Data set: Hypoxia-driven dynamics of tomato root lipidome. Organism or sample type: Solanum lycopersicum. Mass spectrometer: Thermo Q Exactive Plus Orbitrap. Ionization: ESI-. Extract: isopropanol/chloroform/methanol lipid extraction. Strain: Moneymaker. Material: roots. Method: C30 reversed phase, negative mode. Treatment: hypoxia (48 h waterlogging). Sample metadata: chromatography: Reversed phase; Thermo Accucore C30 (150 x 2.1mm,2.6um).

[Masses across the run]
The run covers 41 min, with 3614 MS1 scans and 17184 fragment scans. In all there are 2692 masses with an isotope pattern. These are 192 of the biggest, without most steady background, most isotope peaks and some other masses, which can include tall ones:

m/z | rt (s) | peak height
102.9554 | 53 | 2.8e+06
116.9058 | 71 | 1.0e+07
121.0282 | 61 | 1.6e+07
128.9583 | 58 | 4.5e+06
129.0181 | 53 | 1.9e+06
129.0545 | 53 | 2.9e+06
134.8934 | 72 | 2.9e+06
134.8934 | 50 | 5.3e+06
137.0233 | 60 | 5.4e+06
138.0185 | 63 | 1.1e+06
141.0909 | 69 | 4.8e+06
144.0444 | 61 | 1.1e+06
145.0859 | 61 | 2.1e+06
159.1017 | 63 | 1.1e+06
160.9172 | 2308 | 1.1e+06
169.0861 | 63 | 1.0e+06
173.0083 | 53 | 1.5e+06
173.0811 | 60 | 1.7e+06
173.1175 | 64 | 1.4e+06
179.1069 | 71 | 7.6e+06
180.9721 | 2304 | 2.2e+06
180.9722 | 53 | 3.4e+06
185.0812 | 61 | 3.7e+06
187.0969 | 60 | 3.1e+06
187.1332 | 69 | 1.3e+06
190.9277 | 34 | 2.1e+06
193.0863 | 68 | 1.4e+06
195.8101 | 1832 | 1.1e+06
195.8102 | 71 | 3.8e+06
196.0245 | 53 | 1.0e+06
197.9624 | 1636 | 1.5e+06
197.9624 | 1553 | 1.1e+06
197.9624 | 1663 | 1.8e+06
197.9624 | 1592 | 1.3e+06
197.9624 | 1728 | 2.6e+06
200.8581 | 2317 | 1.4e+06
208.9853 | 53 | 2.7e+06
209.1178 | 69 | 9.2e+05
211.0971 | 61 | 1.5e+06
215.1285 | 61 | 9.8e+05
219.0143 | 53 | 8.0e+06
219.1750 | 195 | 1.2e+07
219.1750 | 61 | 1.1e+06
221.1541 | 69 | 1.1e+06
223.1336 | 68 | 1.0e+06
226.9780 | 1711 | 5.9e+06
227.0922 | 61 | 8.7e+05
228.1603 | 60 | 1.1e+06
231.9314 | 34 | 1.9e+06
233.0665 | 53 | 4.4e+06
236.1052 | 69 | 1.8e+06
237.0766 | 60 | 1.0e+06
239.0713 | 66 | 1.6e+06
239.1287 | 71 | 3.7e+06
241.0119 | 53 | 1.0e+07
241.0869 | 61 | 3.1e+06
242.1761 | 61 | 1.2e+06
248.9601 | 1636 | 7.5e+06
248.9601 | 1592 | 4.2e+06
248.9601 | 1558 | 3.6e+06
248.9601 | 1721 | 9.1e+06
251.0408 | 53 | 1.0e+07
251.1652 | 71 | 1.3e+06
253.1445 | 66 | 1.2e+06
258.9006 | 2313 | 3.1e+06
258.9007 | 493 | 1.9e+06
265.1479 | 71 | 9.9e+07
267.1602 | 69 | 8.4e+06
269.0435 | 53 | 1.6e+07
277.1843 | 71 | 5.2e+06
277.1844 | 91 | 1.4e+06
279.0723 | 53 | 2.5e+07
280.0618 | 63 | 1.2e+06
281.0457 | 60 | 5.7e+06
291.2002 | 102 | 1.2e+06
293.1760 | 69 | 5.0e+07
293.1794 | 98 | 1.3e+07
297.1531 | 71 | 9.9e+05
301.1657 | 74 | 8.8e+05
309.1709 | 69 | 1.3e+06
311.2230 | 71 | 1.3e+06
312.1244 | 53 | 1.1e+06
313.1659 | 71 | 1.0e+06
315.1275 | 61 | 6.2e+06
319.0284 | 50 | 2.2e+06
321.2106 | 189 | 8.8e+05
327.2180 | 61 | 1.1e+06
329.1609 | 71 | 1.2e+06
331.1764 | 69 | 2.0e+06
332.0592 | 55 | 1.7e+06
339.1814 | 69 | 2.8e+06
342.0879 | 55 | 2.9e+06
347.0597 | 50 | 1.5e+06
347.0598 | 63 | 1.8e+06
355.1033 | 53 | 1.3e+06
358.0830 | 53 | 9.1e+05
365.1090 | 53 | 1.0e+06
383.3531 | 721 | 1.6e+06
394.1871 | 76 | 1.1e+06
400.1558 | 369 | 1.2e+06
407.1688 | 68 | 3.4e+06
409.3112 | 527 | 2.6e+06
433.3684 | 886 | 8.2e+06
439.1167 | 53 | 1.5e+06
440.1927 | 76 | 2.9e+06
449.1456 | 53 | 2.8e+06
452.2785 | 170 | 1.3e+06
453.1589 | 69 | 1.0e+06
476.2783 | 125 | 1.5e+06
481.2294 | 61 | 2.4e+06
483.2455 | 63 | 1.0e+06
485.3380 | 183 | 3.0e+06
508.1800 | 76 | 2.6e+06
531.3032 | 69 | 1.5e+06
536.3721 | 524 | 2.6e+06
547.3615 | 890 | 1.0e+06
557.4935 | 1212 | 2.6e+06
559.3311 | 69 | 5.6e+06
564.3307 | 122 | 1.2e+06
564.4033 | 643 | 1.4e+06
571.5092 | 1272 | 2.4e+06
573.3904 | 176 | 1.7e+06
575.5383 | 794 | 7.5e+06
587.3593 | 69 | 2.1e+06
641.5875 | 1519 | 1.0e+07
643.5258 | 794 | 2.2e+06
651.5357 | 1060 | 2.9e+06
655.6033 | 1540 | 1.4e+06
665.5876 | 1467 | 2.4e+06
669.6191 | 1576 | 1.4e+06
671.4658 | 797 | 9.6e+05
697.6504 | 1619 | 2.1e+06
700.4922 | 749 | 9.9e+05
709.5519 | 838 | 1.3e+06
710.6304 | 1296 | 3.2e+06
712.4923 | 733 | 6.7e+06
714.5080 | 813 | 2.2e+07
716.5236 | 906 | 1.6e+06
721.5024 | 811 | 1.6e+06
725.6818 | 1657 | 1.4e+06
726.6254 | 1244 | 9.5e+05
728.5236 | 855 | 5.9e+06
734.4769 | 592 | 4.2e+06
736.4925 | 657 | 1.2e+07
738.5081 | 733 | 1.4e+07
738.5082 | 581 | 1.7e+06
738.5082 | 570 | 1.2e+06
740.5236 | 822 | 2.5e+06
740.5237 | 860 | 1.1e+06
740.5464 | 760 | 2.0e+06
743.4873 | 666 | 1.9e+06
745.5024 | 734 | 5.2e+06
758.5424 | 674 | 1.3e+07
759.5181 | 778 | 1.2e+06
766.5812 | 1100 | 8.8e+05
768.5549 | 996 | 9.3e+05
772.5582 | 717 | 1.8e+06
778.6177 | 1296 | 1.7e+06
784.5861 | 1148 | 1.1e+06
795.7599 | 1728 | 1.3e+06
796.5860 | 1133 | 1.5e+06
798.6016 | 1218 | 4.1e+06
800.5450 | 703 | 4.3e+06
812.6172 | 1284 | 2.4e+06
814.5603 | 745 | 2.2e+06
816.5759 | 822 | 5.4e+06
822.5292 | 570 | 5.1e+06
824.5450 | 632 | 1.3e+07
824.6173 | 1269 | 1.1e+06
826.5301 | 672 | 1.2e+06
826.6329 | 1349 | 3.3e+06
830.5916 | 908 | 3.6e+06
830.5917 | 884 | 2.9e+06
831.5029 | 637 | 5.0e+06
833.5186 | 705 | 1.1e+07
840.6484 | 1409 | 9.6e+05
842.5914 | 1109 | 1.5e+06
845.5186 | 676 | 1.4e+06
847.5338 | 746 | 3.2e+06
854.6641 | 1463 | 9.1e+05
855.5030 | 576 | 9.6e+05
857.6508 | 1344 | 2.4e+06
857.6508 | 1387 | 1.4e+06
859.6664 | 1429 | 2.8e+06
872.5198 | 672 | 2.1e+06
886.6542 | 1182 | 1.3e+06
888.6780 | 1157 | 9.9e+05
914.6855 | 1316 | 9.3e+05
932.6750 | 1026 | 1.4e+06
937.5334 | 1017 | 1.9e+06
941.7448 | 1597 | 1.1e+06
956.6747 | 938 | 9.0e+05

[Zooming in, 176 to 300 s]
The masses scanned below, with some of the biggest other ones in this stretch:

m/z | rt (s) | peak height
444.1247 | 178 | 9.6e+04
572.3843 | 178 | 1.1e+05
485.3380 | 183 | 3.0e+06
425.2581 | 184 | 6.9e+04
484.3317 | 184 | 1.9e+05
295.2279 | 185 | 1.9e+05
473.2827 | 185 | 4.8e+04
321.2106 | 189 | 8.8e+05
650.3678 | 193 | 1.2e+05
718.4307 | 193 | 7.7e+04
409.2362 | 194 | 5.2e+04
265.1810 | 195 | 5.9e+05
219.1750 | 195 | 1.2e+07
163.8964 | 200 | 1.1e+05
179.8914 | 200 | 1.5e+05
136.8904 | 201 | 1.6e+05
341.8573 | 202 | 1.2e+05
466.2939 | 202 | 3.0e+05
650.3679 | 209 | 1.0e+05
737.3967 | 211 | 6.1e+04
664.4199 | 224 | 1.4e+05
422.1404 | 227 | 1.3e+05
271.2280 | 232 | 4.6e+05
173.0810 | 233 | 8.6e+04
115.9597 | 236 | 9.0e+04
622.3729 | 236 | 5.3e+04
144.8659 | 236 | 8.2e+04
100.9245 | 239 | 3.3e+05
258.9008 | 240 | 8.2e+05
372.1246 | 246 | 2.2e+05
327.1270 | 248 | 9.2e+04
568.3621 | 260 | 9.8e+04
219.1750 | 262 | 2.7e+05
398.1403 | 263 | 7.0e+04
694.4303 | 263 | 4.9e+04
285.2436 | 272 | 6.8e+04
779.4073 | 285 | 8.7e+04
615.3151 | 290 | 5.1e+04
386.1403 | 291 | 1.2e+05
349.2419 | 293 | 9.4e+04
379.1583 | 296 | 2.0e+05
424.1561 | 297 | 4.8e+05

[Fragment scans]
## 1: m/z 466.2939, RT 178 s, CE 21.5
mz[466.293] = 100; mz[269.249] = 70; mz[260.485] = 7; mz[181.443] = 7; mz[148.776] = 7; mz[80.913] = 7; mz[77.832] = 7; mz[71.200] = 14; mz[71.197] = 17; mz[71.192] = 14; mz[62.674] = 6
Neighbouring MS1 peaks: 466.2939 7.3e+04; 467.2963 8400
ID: The ion is C22H45NO7P-. This scan alone may not settle the call.

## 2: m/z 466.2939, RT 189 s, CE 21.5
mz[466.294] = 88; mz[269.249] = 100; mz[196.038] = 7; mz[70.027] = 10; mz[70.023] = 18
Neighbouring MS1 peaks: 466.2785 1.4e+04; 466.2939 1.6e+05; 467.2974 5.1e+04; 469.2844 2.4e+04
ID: lysophosphatidylethanolamine; LPE 17:0; C22H46NO7P; [M-H]-.
Peaks:
- 196.038 C5H11NO5P-
- 269.249 C17H33O2-
- 466.294 C22H45NO7P- (precursor)

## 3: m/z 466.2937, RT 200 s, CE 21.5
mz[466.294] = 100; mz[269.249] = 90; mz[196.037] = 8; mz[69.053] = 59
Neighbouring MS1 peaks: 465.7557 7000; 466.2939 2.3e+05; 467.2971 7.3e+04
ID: lysophosphatidylethanolamine; LPE 17:0; C22H46NO7P; [M-H]-.
Peaks:
- 196.037 C5H11NO5P-
- 269.249 C17H33O2-
- 466.294 C22H45NO7P- (precursor)

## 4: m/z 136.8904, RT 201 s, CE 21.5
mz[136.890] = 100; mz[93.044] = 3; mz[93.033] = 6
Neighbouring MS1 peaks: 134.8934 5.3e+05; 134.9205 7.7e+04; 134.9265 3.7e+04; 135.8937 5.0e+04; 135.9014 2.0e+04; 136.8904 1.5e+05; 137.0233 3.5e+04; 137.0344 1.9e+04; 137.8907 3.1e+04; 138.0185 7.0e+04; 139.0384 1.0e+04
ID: Reads as inorganic or metal-containing ion. This scan alone may not settle the call. Estimated probability 0.78.

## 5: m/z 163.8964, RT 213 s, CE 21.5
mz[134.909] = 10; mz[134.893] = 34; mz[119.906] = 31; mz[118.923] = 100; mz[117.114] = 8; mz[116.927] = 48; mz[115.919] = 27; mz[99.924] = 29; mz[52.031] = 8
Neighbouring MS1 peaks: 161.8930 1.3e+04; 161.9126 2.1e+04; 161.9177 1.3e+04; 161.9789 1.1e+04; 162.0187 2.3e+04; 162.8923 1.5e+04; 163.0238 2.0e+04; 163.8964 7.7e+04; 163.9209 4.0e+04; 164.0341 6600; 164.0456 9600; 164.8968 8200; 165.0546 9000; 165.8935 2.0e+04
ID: Reads as inorganic or metal-containing ion. Estimated probability 0.80.

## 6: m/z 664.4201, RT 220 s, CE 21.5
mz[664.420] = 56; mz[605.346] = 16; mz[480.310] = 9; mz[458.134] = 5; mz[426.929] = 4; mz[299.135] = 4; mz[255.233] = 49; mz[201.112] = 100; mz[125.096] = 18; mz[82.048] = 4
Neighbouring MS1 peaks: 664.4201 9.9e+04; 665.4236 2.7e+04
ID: Tentatively the lipid PC 25:1;O2 (C33H64NO10P, [M-H]-). Estimated probability 0.57.
Peaks:
- 201.112 C10H17O4-
- 255.233 C16H31O2-
- 480.310 C23H47NO7P-
- 605.346 C30H54O10P- loss of C3H9N
- 664.420 C33H63NO10P- (precursor)

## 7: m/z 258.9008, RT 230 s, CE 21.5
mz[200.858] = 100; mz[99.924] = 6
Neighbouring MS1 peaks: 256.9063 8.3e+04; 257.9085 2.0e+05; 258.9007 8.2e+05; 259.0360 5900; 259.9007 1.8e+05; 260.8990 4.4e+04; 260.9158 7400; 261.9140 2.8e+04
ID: Reads as inorganic or metal-containing ion. Estimated probability 0.80.

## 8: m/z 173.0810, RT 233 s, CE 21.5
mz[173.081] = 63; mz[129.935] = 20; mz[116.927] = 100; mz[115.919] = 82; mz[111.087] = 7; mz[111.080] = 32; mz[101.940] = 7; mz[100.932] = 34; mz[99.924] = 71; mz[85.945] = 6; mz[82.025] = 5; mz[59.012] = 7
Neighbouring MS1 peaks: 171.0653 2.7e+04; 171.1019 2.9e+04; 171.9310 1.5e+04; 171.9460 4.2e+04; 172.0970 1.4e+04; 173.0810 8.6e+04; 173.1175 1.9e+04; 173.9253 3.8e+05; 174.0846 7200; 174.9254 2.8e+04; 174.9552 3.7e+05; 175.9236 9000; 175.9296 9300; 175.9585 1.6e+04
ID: Reads as inorganic or metal-containing ion. Estimated probability 0.80.

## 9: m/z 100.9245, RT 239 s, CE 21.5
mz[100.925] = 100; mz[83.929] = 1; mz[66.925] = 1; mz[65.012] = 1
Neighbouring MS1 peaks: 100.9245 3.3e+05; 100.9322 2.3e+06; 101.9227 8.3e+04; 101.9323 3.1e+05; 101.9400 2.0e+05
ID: Reads as inorganic or metal-containing ion. This scan alone may not settle the call. Estimated probability 0.78. The spectrum may be mixed.

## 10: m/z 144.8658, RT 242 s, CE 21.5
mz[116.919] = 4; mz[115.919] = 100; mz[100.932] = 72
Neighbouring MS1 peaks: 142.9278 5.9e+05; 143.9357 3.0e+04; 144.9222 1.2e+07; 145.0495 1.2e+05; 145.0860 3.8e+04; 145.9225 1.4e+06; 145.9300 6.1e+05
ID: Reads as inorganic or metal-containing ion. Estimated probability 0.80. The spectrum may be mixed.

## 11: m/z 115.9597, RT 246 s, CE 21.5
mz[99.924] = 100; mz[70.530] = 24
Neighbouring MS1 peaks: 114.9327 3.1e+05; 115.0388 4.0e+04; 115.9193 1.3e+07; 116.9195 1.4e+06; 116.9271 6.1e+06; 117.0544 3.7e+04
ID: Reads as inorganic or metal-containing ion. This scan alone may not settle the call. Estimated probability 0.78. The spectrum may be mixed.

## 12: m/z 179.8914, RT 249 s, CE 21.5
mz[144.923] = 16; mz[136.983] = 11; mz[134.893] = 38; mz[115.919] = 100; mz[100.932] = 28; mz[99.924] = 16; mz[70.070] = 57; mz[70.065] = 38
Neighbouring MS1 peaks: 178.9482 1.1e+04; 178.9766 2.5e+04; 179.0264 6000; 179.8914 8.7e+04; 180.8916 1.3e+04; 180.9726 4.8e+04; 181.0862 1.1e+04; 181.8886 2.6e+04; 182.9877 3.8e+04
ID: Reads as inorganic or metal-containing ion. Estimated probability 0.80.

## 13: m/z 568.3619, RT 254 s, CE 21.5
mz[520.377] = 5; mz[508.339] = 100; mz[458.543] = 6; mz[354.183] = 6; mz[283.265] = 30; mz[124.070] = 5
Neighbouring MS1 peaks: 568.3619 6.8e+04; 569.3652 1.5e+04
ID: lysophosphatidylcholine; LPC 18:0; C26H54NO7P; [M+HCOO]-.
Peaks:
- 283.265 C18H35O2-
- 508.339 C25H51NO7P- loss of C2H4O2

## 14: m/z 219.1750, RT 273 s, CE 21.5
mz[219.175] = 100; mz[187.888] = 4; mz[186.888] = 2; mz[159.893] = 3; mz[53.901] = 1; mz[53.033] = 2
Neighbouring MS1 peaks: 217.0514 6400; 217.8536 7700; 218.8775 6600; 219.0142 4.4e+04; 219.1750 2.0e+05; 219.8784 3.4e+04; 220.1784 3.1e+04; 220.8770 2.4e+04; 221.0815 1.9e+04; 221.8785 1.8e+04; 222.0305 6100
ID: Reads as inorganic or metal-containing ion. This scan alone may not settle the call. Estimated probability 0.78.

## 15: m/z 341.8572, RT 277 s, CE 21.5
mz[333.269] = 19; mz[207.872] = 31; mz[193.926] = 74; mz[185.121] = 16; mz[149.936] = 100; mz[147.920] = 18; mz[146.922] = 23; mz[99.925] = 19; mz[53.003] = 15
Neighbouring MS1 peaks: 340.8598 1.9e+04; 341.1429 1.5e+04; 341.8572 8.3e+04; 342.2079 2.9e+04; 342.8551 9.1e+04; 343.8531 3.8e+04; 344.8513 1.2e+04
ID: Reads as inorganic or metal-containing ion. Estimated probability 0.80.

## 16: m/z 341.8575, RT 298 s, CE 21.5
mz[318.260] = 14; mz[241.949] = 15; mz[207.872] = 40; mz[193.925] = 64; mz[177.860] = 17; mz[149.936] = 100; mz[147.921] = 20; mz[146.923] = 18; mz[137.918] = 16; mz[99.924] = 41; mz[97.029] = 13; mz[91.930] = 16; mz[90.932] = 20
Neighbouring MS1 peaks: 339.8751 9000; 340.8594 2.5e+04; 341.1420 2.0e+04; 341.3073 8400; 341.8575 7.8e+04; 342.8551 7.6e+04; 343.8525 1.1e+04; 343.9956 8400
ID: Reads as inorganic or metal-containing ion. Estimated probability 0.80.

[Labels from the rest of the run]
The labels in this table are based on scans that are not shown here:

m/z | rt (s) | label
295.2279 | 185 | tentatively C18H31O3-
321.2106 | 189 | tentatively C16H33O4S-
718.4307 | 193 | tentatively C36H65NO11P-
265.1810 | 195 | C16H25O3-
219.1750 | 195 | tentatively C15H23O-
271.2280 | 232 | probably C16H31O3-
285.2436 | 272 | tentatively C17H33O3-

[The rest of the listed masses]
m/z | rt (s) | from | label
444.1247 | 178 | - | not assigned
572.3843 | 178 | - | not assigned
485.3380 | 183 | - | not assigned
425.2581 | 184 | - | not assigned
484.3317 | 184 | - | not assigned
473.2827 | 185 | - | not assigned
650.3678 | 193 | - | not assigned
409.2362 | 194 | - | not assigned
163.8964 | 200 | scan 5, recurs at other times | probably an inorganic or metal-containing ion (perhaps background, or a peak's tail)
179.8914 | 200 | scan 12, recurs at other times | probably an inorganic or metal-containing ion (perhaps background, or a peak's tail)
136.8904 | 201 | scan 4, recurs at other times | probably an inorganic or metal-containing ion (perhaps background, or a peak's tail)
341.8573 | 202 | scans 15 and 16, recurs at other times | probably an inorganic or metal-containing ion (perhaps background, or a peak's tail)
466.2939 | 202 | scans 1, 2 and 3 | LPE 17:0, C22H46NO7P [M-H]-
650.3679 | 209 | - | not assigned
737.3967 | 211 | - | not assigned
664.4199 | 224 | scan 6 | tentatively PC 25:1;O2, C33H64NO10P [M-H]-
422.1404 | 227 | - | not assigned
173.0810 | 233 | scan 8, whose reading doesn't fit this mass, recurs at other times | not assigned (perhaps background, or a peak's tail)
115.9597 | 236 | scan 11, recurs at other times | probably an inorganic or metal-containing ion (perhaps background, or a peak's tail)
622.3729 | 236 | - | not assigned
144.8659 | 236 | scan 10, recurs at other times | probably an inorganic or metal-containing ion (perhaps background, or a peak's tail)
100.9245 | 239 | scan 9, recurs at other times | probably an inorganic or metal-containing ion (perhaps background, or a peak's tail)
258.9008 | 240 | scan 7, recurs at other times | probably an inorganic or metal-containing ion (perhaps background, or a peak's tail)
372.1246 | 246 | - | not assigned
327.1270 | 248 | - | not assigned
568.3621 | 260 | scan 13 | LPC 18:0, C26H54NO7P [M+HCOO]-
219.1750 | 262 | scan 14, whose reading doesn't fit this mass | not assigned
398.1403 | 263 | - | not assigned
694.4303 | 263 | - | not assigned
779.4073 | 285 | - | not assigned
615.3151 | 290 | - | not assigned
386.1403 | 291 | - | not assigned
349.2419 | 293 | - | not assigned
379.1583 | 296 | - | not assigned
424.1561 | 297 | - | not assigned